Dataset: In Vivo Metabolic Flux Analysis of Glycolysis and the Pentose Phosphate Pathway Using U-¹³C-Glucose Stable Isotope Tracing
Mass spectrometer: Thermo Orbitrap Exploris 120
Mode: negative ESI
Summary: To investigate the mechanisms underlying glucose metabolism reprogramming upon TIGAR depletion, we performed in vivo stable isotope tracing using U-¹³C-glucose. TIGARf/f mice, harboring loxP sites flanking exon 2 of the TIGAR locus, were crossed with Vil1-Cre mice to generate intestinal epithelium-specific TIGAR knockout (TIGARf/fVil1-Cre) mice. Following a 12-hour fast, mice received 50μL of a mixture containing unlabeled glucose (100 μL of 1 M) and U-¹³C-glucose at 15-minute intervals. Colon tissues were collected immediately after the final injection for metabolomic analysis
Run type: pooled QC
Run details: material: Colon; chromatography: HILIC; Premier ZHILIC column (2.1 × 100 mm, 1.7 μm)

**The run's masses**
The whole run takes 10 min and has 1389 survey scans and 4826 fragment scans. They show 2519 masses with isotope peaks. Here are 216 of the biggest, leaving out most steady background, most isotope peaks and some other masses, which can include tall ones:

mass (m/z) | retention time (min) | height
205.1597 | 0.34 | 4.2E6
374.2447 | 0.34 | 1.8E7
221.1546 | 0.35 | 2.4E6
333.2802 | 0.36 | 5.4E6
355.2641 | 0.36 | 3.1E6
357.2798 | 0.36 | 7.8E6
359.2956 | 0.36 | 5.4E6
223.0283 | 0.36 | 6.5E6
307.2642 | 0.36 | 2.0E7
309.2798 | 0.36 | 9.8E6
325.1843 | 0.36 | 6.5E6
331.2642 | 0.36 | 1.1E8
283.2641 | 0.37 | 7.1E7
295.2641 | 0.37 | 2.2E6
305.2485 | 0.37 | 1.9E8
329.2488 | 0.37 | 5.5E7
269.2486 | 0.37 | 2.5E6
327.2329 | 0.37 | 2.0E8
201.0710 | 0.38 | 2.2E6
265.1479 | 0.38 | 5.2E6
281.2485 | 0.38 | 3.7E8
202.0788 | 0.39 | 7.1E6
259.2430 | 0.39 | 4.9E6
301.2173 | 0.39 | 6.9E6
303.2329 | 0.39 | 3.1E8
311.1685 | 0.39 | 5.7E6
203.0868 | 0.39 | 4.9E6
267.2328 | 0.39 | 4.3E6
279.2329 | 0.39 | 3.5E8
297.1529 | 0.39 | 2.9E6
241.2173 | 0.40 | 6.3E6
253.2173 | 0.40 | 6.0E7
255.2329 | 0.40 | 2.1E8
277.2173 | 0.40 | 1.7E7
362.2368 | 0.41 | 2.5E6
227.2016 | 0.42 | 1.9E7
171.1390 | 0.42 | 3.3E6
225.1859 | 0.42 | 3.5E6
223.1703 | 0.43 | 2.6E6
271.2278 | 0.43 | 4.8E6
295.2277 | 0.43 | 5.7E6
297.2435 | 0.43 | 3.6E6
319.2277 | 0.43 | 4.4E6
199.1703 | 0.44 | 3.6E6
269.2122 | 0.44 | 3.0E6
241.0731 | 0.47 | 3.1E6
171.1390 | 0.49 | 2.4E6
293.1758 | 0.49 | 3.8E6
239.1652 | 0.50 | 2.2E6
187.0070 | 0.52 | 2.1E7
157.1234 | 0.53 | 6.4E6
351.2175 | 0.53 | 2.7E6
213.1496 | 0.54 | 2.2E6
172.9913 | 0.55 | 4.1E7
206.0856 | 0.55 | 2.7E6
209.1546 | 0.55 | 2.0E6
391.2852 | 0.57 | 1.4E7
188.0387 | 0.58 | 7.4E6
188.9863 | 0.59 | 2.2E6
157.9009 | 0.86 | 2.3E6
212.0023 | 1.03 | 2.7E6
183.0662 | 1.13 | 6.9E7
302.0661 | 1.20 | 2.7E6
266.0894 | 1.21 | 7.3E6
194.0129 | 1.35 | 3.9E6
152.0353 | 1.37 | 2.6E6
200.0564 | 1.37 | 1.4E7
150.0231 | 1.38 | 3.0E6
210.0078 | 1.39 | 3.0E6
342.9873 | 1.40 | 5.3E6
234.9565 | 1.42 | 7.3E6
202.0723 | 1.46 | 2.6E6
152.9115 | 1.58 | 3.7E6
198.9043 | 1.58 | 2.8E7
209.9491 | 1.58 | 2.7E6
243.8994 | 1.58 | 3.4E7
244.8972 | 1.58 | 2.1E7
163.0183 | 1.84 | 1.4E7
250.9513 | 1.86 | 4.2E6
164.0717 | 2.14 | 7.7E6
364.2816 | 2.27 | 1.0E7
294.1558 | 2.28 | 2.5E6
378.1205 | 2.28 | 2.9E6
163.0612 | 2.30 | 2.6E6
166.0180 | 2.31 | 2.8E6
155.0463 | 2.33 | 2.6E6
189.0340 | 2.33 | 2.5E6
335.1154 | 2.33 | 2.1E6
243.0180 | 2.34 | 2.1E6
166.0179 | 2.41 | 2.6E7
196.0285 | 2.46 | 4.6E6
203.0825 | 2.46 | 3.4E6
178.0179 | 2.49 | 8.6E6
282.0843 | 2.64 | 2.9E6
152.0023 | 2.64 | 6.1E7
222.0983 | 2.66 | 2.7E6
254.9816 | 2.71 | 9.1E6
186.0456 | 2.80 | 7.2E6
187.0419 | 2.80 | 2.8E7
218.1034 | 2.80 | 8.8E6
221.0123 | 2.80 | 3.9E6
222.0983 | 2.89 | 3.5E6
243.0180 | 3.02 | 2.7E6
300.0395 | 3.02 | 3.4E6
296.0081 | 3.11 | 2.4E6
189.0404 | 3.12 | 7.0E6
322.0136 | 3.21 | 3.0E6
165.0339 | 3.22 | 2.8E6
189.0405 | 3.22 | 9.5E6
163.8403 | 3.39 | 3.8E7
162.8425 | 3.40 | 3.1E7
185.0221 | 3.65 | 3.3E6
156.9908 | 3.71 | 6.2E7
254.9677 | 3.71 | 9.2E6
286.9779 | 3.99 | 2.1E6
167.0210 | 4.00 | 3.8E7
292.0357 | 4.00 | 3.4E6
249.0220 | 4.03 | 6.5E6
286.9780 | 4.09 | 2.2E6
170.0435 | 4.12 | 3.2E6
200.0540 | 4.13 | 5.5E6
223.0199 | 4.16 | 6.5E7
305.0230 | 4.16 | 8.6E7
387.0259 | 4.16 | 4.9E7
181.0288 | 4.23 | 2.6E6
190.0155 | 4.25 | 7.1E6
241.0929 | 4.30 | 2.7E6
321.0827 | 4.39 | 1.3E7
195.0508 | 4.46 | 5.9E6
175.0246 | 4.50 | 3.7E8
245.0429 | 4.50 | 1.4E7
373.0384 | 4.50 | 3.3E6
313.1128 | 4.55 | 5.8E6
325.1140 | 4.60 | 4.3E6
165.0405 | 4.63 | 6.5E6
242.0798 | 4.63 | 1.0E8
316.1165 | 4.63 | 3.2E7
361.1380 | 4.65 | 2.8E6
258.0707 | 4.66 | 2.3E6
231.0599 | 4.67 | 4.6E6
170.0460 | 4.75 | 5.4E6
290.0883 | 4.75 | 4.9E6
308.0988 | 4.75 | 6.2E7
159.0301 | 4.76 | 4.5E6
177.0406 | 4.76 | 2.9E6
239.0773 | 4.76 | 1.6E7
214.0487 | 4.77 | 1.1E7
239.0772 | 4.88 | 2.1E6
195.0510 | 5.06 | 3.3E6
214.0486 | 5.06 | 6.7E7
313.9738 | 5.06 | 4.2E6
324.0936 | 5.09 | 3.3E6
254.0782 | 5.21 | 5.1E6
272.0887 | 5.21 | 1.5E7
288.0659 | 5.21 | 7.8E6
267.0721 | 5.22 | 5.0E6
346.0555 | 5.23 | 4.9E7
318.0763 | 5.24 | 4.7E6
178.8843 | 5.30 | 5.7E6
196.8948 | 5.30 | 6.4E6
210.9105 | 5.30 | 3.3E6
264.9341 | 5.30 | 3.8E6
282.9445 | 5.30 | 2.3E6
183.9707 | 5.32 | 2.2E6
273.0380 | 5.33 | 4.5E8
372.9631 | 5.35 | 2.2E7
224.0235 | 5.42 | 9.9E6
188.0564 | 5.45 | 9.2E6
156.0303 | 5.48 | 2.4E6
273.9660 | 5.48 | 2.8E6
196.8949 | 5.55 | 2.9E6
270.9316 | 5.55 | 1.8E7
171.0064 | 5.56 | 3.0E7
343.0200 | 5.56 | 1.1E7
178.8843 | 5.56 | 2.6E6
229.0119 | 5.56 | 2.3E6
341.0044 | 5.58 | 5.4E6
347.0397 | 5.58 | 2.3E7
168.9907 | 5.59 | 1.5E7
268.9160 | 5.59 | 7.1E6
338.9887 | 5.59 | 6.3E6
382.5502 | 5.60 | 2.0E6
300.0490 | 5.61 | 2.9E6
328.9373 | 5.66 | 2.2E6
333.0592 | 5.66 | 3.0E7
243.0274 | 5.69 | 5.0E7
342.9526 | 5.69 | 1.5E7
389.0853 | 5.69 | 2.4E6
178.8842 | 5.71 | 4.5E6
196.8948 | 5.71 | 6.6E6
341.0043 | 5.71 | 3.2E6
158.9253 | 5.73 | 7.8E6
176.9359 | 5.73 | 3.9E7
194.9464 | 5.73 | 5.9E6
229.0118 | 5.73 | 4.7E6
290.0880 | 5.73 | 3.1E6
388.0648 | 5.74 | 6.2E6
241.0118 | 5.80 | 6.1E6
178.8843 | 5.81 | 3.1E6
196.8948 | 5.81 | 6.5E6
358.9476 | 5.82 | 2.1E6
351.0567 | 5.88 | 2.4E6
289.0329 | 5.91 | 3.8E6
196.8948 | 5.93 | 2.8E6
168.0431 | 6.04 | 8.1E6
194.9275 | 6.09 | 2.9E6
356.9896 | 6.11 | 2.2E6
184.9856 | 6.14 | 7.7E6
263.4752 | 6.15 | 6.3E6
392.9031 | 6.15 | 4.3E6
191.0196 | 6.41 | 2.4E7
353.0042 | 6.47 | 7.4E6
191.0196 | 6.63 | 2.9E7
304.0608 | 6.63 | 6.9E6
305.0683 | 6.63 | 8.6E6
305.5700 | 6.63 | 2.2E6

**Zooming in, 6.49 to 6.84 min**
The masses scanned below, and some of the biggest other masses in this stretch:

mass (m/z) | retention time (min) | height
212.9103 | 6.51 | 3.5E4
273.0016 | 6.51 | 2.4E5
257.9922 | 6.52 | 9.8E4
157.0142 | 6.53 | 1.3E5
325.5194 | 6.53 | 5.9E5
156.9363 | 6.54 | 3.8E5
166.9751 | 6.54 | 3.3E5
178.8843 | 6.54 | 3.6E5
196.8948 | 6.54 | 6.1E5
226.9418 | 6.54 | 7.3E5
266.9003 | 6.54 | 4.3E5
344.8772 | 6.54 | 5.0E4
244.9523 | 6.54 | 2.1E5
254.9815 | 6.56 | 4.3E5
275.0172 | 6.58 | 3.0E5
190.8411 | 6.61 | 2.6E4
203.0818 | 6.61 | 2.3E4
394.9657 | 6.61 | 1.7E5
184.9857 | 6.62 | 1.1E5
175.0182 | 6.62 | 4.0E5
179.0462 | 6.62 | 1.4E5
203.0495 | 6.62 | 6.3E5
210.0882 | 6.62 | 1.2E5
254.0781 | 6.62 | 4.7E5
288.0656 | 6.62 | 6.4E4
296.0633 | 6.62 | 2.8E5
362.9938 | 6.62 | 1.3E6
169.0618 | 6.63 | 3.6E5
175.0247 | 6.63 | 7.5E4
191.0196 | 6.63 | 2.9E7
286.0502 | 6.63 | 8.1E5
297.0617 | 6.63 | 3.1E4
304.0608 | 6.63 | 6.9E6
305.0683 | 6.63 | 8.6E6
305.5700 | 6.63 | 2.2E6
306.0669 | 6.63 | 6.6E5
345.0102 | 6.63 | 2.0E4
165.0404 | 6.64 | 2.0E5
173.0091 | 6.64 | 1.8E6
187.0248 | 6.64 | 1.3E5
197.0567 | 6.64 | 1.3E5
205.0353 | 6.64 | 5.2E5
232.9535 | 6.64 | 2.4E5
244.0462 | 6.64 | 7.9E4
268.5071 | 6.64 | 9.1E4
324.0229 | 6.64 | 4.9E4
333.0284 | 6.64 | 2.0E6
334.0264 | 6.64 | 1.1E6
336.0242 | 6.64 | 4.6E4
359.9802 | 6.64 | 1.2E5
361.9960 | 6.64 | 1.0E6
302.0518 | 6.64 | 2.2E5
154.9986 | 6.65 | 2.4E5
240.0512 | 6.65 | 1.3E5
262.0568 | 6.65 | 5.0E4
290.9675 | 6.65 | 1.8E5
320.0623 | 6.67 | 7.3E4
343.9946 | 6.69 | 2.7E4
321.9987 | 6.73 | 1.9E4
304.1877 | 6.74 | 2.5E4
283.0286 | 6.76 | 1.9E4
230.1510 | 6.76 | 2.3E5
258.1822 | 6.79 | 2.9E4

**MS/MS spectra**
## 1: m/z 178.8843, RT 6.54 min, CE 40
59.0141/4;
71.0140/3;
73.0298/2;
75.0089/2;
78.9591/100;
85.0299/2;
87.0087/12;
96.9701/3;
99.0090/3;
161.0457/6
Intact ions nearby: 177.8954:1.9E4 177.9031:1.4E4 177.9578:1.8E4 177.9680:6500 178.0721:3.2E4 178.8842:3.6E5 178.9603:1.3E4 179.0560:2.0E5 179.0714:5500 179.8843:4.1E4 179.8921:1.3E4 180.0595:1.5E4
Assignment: Formula: undetermined. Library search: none.

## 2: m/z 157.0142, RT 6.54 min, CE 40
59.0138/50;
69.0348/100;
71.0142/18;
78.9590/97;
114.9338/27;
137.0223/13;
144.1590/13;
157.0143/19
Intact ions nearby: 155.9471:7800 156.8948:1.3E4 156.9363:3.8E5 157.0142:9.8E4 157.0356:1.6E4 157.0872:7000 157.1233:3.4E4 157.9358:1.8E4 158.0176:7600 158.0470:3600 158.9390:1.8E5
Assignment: Ion C6H5O5-, likely [M-H]- of C6H6O5; structure open.
Ranked candidates for C6H6O5 [M-H]-:
  Maleylacetic acid, O=C(O)C=CC(=O)CC(=O)O 44%
  2-[(2S)-3-hydroxy-5-oxo-2H-furan-2-yl]acetic acid, O=C(O)CC1OC(=O)C=C1O 8%
  3-hydroxy-cis,cis-muconic acid, O=C(O)C=CC(O)=CC(=O)O 6%
  not listed 42%
Peak assignments:
  157.0143: C6H5O5- (precursor)
  71.0142: C3H3O2- loss of C3H2O3
  69.0348: C4H5O- loss of C2O4
  59.0138: C2H3O2- loss of C4H2O3

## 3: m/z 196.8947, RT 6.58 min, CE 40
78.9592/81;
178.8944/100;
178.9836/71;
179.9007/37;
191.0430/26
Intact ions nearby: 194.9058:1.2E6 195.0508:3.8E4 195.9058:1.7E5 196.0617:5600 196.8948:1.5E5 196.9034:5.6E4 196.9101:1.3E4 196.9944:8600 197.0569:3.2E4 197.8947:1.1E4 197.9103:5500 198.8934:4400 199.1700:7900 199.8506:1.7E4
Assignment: Likely inorganic or metal-containing ion.

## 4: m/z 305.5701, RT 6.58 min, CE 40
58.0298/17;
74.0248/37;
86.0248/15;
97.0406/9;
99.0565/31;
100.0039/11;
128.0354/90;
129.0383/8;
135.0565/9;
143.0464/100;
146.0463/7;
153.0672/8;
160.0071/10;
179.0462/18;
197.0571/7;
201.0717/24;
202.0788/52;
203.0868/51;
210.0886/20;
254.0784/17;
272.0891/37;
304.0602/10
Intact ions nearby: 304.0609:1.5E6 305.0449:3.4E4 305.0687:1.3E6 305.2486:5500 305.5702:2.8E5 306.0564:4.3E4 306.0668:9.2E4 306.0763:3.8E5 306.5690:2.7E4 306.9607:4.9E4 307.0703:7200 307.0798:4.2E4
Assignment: By mass alone: 100.0039 C3H2NO3-, 99.0565 C4H7N2O-, 97.0406 C4H5N2O-, 86.0248 C3H4NO2-, 74.0248 C2H4NO2-, 58.0298 C2H4NO-. Formula: undetermined. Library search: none. The spectrum may be mixed.

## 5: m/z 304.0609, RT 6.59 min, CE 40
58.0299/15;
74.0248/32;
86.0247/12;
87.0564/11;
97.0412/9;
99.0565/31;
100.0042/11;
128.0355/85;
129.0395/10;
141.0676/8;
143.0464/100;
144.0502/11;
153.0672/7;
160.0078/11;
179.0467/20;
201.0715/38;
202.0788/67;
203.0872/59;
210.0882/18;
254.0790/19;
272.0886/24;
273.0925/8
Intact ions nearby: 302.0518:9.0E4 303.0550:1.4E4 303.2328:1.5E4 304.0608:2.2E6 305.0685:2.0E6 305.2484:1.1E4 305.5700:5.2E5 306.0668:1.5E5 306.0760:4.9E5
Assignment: Ion C10H14N3O6S-, likely [M-H]- of C10H15N3O6S; structure open. Class: Carboxylic acids and derivatives.
Peak assignments:
  272.0886: C10H14N3O6- loss of S
  254.0790: C10H12N3O5- loss of H2OS
  210.0882: C9H12N3O3- loss of CH2O3S
  179.0467: C8H7N2O3- loss of C2H7NO3S
  160.0078: C5H6NO3S- loss of C5H8N2O3
  153.0672: C7H9N2O2- loss of C3H5NO4S
  143.0464: C5H7N2O3- loss of C5H7NO3S
  141.0676: C6H9N2O2- loss of C4H5NO4S
  128.0355: C5H6NO3- loss of C5H8N2O3S
  100.0042: C3H2NO3-
  99.0565: C4H7N2O-
  97.0412: C4H5N2O-
  87.0564: C3H7N2O-
  86.0247: C3H4NO2-
  74.0248: C2H4NO2-
  58.0299: C2H4NO-

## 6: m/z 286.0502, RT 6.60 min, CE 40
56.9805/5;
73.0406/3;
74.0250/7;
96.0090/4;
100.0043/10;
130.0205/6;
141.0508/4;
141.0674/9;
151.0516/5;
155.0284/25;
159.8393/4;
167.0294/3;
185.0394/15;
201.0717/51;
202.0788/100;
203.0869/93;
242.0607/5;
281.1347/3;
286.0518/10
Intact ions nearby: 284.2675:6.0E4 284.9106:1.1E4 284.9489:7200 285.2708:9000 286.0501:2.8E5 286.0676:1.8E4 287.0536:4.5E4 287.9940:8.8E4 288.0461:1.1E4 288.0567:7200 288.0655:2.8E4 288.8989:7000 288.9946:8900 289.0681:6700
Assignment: Comes out with scan 5, and the two masses fit one molecule, C10H15N3O6S, as [M-H]- there and [M-H-H2O]- here. That would make the ion C10H12N3O5S-.

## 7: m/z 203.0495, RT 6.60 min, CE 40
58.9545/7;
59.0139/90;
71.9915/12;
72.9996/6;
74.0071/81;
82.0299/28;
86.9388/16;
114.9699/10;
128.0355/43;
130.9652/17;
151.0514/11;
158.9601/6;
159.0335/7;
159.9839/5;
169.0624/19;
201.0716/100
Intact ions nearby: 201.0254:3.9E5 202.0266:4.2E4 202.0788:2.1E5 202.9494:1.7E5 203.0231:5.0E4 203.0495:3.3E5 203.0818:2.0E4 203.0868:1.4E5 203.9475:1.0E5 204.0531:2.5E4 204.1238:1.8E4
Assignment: Losses from the precursor: C5H7NO3 to 74.0071. By mass alone: 169.0624 C7H9N2O3-, 128.0355 C5H6NO3-, 82.0299 C4H4NO-, 59.0139 C2H3O2-. Formula: undetermined. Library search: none. The spectrum may be mixed.

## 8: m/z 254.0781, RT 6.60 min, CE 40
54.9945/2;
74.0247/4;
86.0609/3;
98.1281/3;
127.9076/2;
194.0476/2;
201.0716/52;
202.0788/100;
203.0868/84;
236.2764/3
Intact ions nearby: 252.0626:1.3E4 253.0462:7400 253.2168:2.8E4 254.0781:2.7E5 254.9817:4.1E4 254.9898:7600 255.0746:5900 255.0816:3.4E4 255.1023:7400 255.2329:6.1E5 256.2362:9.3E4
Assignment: Appears at about the same time as scan 5, whose fragments include this mass, so it may be a piece broken off in the ion source. Without that clue: Ion formula C10H12N3O5-; adduct and structure open. Another ion of the same compound would help confirm this. Much of the strong signal is not assigned to this ion.

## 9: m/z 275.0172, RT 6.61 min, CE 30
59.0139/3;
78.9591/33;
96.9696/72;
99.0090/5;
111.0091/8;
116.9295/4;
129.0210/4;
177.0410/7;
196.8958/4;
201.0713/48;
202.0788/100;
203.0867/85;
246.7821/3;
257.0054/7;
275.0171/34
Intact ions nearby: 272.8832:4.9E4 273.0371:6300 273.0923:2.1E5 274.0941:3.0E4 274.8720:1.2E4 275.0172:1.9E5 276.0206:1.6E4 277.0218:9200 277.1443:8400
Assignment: Ion formula C6H12O10P-; adduct and structure open. Much of the strong signal is not assigned to this ion.

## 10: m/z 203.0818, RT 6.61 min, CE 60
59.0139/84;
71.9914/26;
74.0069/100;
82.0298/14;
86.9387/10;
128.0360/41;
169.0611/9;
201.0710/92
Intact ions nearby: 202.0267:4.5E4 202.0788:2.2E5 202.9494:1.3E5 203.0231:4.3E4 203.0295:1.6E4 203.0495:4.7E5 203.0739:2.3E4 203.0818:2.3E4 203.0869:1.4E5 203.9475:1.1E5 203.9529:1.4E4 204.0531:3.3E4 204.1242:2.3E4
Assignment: By mass alone: 82.0298 C4H4NO-, 59.0139 C2H3O2-. Formula: undetermined. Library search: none. The spectrum may be mixed.

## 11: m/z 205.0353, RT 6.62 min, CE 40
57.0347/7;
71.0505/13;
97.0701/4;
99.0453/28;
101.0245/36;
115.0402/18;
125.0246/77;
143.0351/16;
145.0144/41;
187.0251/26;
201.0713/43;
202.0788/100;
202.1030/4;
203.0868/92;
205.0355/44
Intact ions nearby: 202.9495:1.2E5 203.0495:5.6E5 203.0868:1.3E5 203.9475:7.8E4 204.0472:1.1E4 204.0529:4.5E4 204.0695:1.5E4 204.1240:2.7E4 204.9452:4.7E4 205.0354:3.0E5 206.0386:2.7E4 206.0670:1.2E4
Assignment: Ion formula C7H9O7-; adduct and structure open.
Peak assignments:
  205.0355: C7H9O7- (precursor)
  187.0251: C7H7O6- loss of H2O
  145.0144: C5H5O5- loss of C2H4O2
  143.0351: C6H7O4- loss of CH2O3
  125.0246: C6H5O3- loss of CH4O4
  115.0402: C5H7O3- loss of C2H2O4
  101.0245: C4H5O3- loss of C3H4O4
  99.0453: C5H7O2- loss of C2H2O5
  71.0505: C4H7O- loss of C3H2O6
  57.0347: C3H5O- loss of C4H4O6

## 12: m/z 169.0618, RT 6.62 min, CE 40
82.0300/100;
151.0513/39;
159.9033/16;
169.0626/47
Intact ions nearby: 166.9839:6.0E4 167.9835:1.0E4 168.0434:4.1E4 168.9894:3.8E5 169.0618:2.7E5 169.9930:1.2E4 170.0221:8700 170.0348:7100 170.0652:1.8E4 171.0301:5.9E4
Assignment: Ion C7H9N2O3-, likely [M-H]- of C7H10N2O3; structure open.
Peak assignments:
  169.0626: C7H9N2O3- (precursor)
  151.0513: C7H7N2O2- loss of H2O
  82.0300: C4H4NO- loss of C3H5NO2

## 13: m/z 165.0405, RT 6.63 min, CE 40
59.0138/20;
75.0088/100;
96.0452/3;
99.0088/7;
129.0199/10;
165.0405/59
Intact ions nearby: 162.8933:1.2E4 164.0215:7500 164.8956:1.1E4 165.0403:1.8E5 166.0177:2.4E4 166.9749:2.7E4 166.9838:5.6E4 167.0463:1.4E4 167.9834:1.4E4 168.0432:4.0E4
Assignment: [M-H]- of C5H10O6; best candidate, uncertain: Xylonic acid, O=C(O)C(O)C(O)C(O)CO. Class: Organooxygen compounds.
Ranked candidates for C5H10O6 [M-H]-:
  Xylonic acid, O=C(O)C(O)C(O)C(O)CO 55%
  not listed 45%
Peak assignments:
  165.0405: C5H9O6- (precursor)
  129.0199: C5H5O4- loss of 2 H2O
  99.0088: C4H3O3-
  75.0088: C2H3O3- loss of C3H6O3
  59.0138: C2H3O2- loss of C3H6O4

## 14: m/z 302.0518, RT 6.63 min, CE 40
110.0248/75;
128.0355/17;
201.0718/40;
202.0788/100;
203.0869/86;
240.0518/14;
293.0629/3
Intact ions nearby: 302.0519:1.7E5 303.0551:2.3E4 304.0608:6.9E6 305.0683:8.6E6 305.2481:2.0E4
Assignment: By mass alone: 128.0355 C5H6NO3-, 110.0248 C5H4NO2-. Formula: undetermined. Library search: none.

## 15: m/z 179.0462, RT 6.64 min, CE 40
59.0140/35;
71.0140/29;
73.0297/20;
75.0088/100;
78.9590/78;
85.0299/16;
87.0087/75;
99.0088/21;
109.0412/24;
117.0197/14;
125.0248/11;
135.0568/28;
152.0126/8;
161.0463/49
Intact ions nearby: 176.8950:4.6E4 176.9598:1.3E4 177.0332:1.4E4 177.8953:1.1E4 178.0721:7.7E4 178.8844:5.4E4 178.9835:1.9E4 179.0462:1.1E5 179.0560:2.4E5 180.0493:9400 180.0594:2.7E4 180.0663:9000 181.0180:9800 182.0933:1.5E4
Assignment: Ion formula C8H7N2O3-; adduct and structure open.
Peak assignments:
  135.0568: C7H7N2O- loss of CO2
  125.0248: C6H5O3- loss of C2H2N2
  109.0412: C5H5N2O- loss of C3H2O2
  99.0088: C4H3O3- loss of C4H4N2
  87.0087: C3H3O3- loss of C5H4N2
  85.0299: C4H5O2- loss of C4H2N2O
  75.0088: C2H3O3- loss of C6H4N2
  71.0140: C3H3O2- loss of C5H4N2O
  59.0140: C2H3O2- loss of C6H4N2O

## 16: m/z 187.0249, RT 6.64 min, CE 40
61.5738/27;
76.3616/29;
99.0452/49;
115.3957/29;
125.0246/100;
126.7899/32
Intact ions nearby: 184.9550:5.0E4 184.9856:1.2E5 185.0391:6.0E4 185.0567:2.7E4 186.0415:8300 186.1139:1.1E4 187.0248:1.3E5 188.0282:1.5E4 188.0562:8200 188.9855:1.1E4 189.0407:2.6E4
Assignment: Elutes with scan 11, which has this ion among its fragments, so it may be a piece broken off in the ion source. From this scan alone: Ion C7H7O6-, likely [M-H]- of C7H8O6; structure open.
Peak assignments:
  125.0246: C6H5O3- loss of CH2O3
  99.0452: C5H7O2- loss of C2O4

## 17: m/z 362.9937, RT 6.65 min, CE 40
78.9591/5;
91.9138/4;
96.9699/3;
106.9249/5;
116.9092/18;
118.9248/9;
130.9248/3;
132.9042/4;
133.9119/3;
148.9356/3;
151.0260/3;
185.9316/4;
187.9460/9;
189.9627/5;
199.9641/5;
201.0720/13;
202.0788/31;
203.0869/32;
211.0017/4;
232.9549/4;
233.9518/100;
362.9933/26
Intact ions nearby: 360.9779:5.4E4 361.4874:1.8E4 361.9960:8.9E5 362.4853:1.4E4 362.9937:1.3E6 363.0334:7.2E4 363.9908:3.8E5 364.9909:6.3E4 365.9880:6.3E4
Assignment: Likely inorganic or metal-containing ion.

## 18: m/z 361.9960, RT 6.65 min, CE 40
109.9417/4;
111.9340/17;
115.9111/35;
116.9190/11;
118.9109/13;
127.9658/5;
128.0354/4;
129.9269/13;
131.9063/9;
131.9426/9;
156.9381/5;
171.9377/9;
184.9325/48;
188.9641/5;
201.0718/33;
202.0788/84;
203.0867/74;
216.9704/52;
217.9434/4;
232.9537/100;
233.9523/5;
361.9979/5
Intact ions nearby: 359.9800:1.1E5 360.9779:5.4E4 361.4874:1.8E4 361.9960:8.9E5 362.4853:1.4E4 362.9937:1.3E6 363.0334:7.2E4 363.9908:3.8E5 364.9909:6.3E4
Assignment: Likely inorganic or metal-containing ion.

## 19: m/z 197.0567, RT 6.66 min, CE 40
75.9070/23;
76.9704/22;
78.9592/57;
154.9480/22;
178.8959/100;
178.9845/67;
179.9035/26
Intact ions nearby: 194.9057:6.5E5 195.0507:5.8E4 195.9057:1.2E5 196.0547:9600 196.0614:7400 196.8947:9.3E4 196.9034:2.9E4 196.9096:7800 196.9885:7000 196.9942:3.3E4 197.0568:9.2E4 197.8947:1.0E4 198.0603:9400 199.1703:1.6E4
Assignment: Best ion formula, uncertain: C8H9N2O4-. Much of the strong signal is not assigned to this ion. The spectrum may be mixed.

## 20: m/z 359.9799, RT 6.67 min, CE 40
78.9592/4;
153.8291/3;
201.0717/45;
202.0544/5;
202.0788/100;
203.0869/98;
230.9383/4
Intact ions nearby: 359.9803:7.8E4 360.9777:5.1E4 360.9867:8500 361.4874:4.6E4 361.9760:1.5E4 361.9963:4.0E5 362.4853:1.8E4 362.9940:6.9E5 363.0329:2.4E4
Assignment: Ranked ion formulas (unconfirmed): C17H12BrClNO-, score 0.57. The first would be C17H13BrClNO as [M-H]-. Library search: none.

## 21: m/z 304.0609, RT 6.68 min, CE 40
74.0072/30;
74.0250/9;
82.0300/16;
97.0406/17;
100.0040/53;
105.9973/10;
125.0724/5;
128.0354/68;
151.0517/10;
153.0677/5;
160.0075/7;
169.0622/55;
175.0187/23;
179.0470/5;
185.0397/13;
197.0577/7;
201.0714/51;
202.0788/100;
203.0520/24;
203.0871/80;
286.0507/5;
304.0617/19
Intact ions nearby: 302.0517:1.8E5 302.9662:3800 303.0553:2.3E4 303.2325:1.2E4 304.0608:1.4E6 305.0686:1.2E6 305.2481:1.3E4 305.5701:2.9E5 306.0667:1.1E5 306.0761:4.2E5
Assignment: Ion C10H14N3O6S-, likely [M-H]- of C10H15N3O6S; structure open.
Ranked candidates for C10H15N3O6S [M-H]-:
  NC(CCC(=O)NC(C=S)C(=O)NCC(=O)O)C(=O)O (in silico) 18%
  not listed 82%
Peak assignments:
  304.0617: C10H14N3O6S- (precursor)
  286.0507: C10H12N3O5S- loss of H2O
  197.0577: C8H9N2O4- loss of C2H5NO2S
  185.0397: C7H9N2O2S- loss of C3H5NO4
  179.0470: C8H7N2O3- loss of C2H7NO3S
  175.0187: C5H7N2O3S- loss of C5H7NO3
  169.0622: C7H9N2O3- loss of C3H5NO3S
  160.0075: C5H6NO3S- loss of C5H8N2O3
  153.0677: C7H9N2O2- loss of C3H5NO4S
  151.0517: C7H7N2O2- loss of C3H7NO4S
  128.0354: C5H6NO3- loss of C5H8N2O3S
  125.0724: C6H9N2O- loss of C4H5NO5S
  105.9973: C2H4NO2S- loss of C8H10N2O4
  100.0040: C3H2NO3-
  97.0406: C4H5N2O-
  82.0300: C4H4NO-
  74.0250: C2H4NO2-
  74.0072: C2H4NS-

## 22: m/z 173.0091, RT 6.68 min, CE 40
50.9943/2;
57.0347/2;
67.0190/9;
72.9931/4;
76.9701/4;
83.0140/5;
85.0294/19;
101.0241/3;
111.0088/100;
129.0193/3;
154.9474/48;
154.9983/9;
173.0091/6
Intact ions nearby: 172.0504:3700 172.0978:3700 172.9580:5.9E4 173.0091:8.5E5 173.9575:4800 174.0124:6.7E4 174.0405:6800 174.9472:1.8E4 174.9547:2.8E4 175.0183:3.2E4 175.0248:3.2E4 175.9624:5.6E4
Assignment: Ion C6H5O6-, likely [M-H]- of C6H6O6; structure open. Class: Carboxylic acids and derivatives.
Peak assignments:
  173.0091: C6H5O6- (precursor)
  111.0088: C5H3O3- loss of CH2O3
  85.0294: C4H5O2- loss of C2O4
  83.0140: C4H3O2- loss of C2H2O4
  67.0190: C4H3O- loss of C2H2O5

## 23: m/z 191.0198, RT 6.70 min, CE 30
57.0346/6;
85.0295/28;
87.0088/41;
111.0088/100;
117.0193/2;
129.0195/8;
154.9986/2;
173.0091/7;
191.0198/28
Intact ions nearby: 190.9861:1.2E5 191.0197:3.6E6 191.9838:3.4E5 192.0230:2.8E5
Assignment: Neutral formula C6H8O7 ([M-H]-); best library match Citric acid, SMILES O=C(O)CC(O)(CC(=O)O)C(=O)O. Belongs to Organic acids and derivatives / Carboxylic acids and derivatives.
Peak assignments:
  191.0198: C6H7O7- (precursor)
  173.0091: C6H5O6- loss of H2O
  129.0195: C5H5O4- loss of CH2O3
  111.0088: C5H3O3- loss of CH4O4
  87.0088: C3H3O3- loss of C3H4O4
  85.0295: C4H5O2- loss of C2H2O5
  57.0346: C3H5O- loss of C3H2O6

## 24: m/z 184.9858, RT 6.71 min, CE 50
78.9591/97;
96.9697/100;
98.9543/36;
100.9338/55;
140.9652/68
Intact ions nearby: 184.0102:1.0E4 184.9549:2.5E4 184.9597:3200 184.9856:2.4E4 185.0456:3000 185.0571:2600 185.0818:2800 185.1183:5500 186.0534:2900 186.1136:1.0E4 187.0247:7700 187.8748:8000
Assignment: Ion C3H6O7P-, likely [M-H]- of C3H7O7P; structure open.
Peak assignments:
  96.9697: H2O4P- loss of C3H4O3
  78.9591: O3P- loss of C3H6O4

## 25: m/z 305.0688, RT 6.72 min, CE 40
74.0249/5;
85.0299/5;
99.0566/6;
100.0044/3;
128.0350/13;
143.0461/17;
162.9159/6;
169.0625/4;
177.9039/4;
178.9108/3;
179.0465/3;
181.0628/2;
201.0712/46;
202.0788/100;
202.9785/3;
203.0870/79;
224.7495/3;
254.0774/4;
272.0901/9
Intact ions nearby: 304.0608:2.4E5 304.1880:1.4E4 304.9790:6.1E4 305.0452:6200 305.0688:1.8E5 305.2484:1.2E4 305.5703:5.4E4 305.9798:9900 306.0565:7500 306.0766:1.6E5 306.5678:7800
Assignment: Likely multiply charged ion. Another ion of the same compound would help confirm this.

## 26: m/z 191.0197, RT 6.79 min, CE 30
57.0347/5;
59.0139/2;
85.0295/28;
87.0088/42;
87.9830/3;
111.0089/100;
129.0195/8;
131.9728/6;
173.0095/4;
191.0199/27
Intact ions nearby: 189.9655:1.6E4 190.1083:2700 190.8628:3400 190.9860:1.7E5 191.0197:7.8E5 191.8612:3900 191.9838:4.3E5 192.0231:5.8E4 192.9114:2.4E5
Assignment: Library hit: Citric acid; C6H8O7; [M-H]-; OC(=O)C(O)(CC(=O)O)CC(=O)O.
Peak assignments:
  191.0199: C6H7O7- (precursor)
  173.0095: C6H5O6- loss of H2O
  129.0195: C5H5O4- loss of CH2O3
  111.0089: C5H3O3- loss of CH4O4
  87.0088: C3H3O3- loss of C3H4O4
  85.0295: C4H5O2- loss of C2H2O5
  57.0347: C3H5O- loss of C3H2O6

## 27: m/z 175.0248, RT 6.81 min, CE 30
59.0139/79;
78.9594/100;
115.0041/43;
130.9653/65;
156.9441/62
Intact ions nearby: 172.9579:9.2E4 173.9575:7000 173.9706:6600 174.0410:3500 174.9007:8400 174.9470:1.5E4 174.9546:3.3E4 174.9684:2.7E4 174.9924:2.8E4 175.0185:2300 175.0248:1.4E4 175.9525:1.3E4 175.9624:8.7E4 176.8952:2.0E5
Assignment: Ion formula C6H7O6-; adduct and structure open. Much of the strong signal is not assigned to this ion. The spectrum may be mixed.

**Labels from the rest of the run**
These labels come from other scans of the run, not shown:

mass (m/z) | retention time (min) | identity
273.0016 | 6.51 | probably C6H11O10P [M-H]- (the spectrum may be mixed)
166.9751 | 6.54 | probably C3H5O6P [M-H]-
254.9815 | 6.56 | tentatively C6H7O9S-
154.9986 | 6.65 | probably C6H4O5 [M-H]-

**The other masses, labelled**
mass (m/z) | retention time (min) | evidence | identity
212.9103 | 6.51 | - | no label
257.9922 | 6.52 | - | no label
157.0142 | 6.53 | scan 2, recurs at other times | probably C6H6O5 [M-H]- (perhaps background, or a peak's tail)
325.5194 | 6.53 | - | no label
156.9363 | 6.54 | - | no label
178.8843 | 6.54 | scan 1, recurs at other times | no label (perhaps background, or a peak's tail)
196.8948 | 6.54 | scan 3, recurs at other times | probably an inorganic or metal-containing ion (perhaps background, or a peak's tail)
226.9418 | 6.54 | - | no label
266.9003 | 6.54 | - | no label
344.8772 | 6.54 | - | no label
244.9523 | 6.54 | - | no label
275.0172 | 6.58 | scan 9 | probably C6H12O10P- (the spectrum may be mixed)
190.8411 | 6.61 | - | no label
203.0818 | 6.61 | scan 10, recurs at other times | no label (perhaps background, or a peak's tail)
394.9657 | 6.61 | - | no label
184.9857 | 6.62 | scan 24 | probably C3H7O7P [M-H]-
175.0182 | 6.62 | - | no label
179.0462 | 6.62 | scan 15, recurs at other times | C8H7N2O3- (perhaps background, or a peak's tail)
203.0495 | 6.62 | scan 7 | no label
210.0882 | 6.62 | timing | probably an in-source fragment of the molecule that gives 304.0608 (C10H15N3O6S)
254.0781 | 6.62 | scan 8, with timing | C10H12N3O5-, probably an in-source fragment of the molecule that gives 304.0608 (C10H15N3O6S)
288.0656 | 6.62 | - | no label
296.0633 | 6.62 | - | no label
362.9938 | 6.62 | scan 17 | probably an inorganic or metal-containing ion
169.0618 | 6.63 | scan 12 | probably C7H10N2O3 [M-H]-
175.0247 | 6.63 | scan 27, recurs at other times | probably C6H7O6- (the spectrum may be mixed) (perhaps background, or a peak's tail)
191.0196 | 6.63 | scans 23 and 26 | putatively Citric acid, C6H8O7 [M-H]-
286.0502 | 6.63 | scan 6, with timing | probably [M-H-H2O]- of the molecule that gives 304.0608 (C10H15N3O6S)
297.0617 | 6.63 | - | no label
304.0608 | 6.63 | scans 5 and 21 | probably C10H15N3O6S [M-H]-
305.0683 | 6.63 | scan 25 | probably a multiply charged ion
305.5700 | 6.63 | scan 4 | no label
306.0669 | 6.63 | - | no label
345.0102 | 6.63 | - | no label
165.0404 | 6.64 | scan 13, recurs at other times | tentatively Xylonic acid, C5H10O6 [M-H]- (perhaps background, or a peak's tail)
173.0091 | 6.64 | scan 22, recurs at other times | probably C6H6O6 [M-H]- (perhaps background, or a peak's tail)
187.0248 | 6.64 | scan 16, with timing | C7H7O6-, probably an in-source fragment of the molecule that gives 205.0353 (C7H9O7-)
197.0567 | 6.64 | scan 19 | tentatively C8H9N2O4- (the spectrum may be mixed)
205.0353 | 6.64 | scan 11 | C7H9O7-
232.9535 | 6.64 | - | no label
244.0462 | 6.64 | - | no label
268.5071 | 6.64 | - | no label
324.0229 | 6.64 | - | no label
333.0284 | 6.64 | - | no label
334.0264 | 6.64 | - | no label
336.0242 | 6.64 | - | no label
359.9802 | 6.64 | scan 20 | no label
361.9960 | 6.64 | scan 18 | probably an inorganic or metal-containing ion
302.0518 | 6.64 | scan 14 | no label
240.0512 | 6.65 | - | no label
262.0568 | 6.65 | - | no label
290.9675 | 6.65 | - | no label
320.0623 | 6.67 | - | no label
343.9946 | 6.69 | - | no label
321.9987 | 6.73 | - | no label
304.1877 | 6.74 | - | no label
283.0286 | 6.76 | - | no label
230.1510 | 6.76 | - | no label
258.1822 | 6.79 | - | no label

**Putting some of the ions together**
- At 6.63 min, 4 masses probably come from one molecule, C10H15N3O6S: 304.0608 [M-H]-, 286.0502 [M-H-H2O]-, 210.0882 fragment and 254.0781 fragment.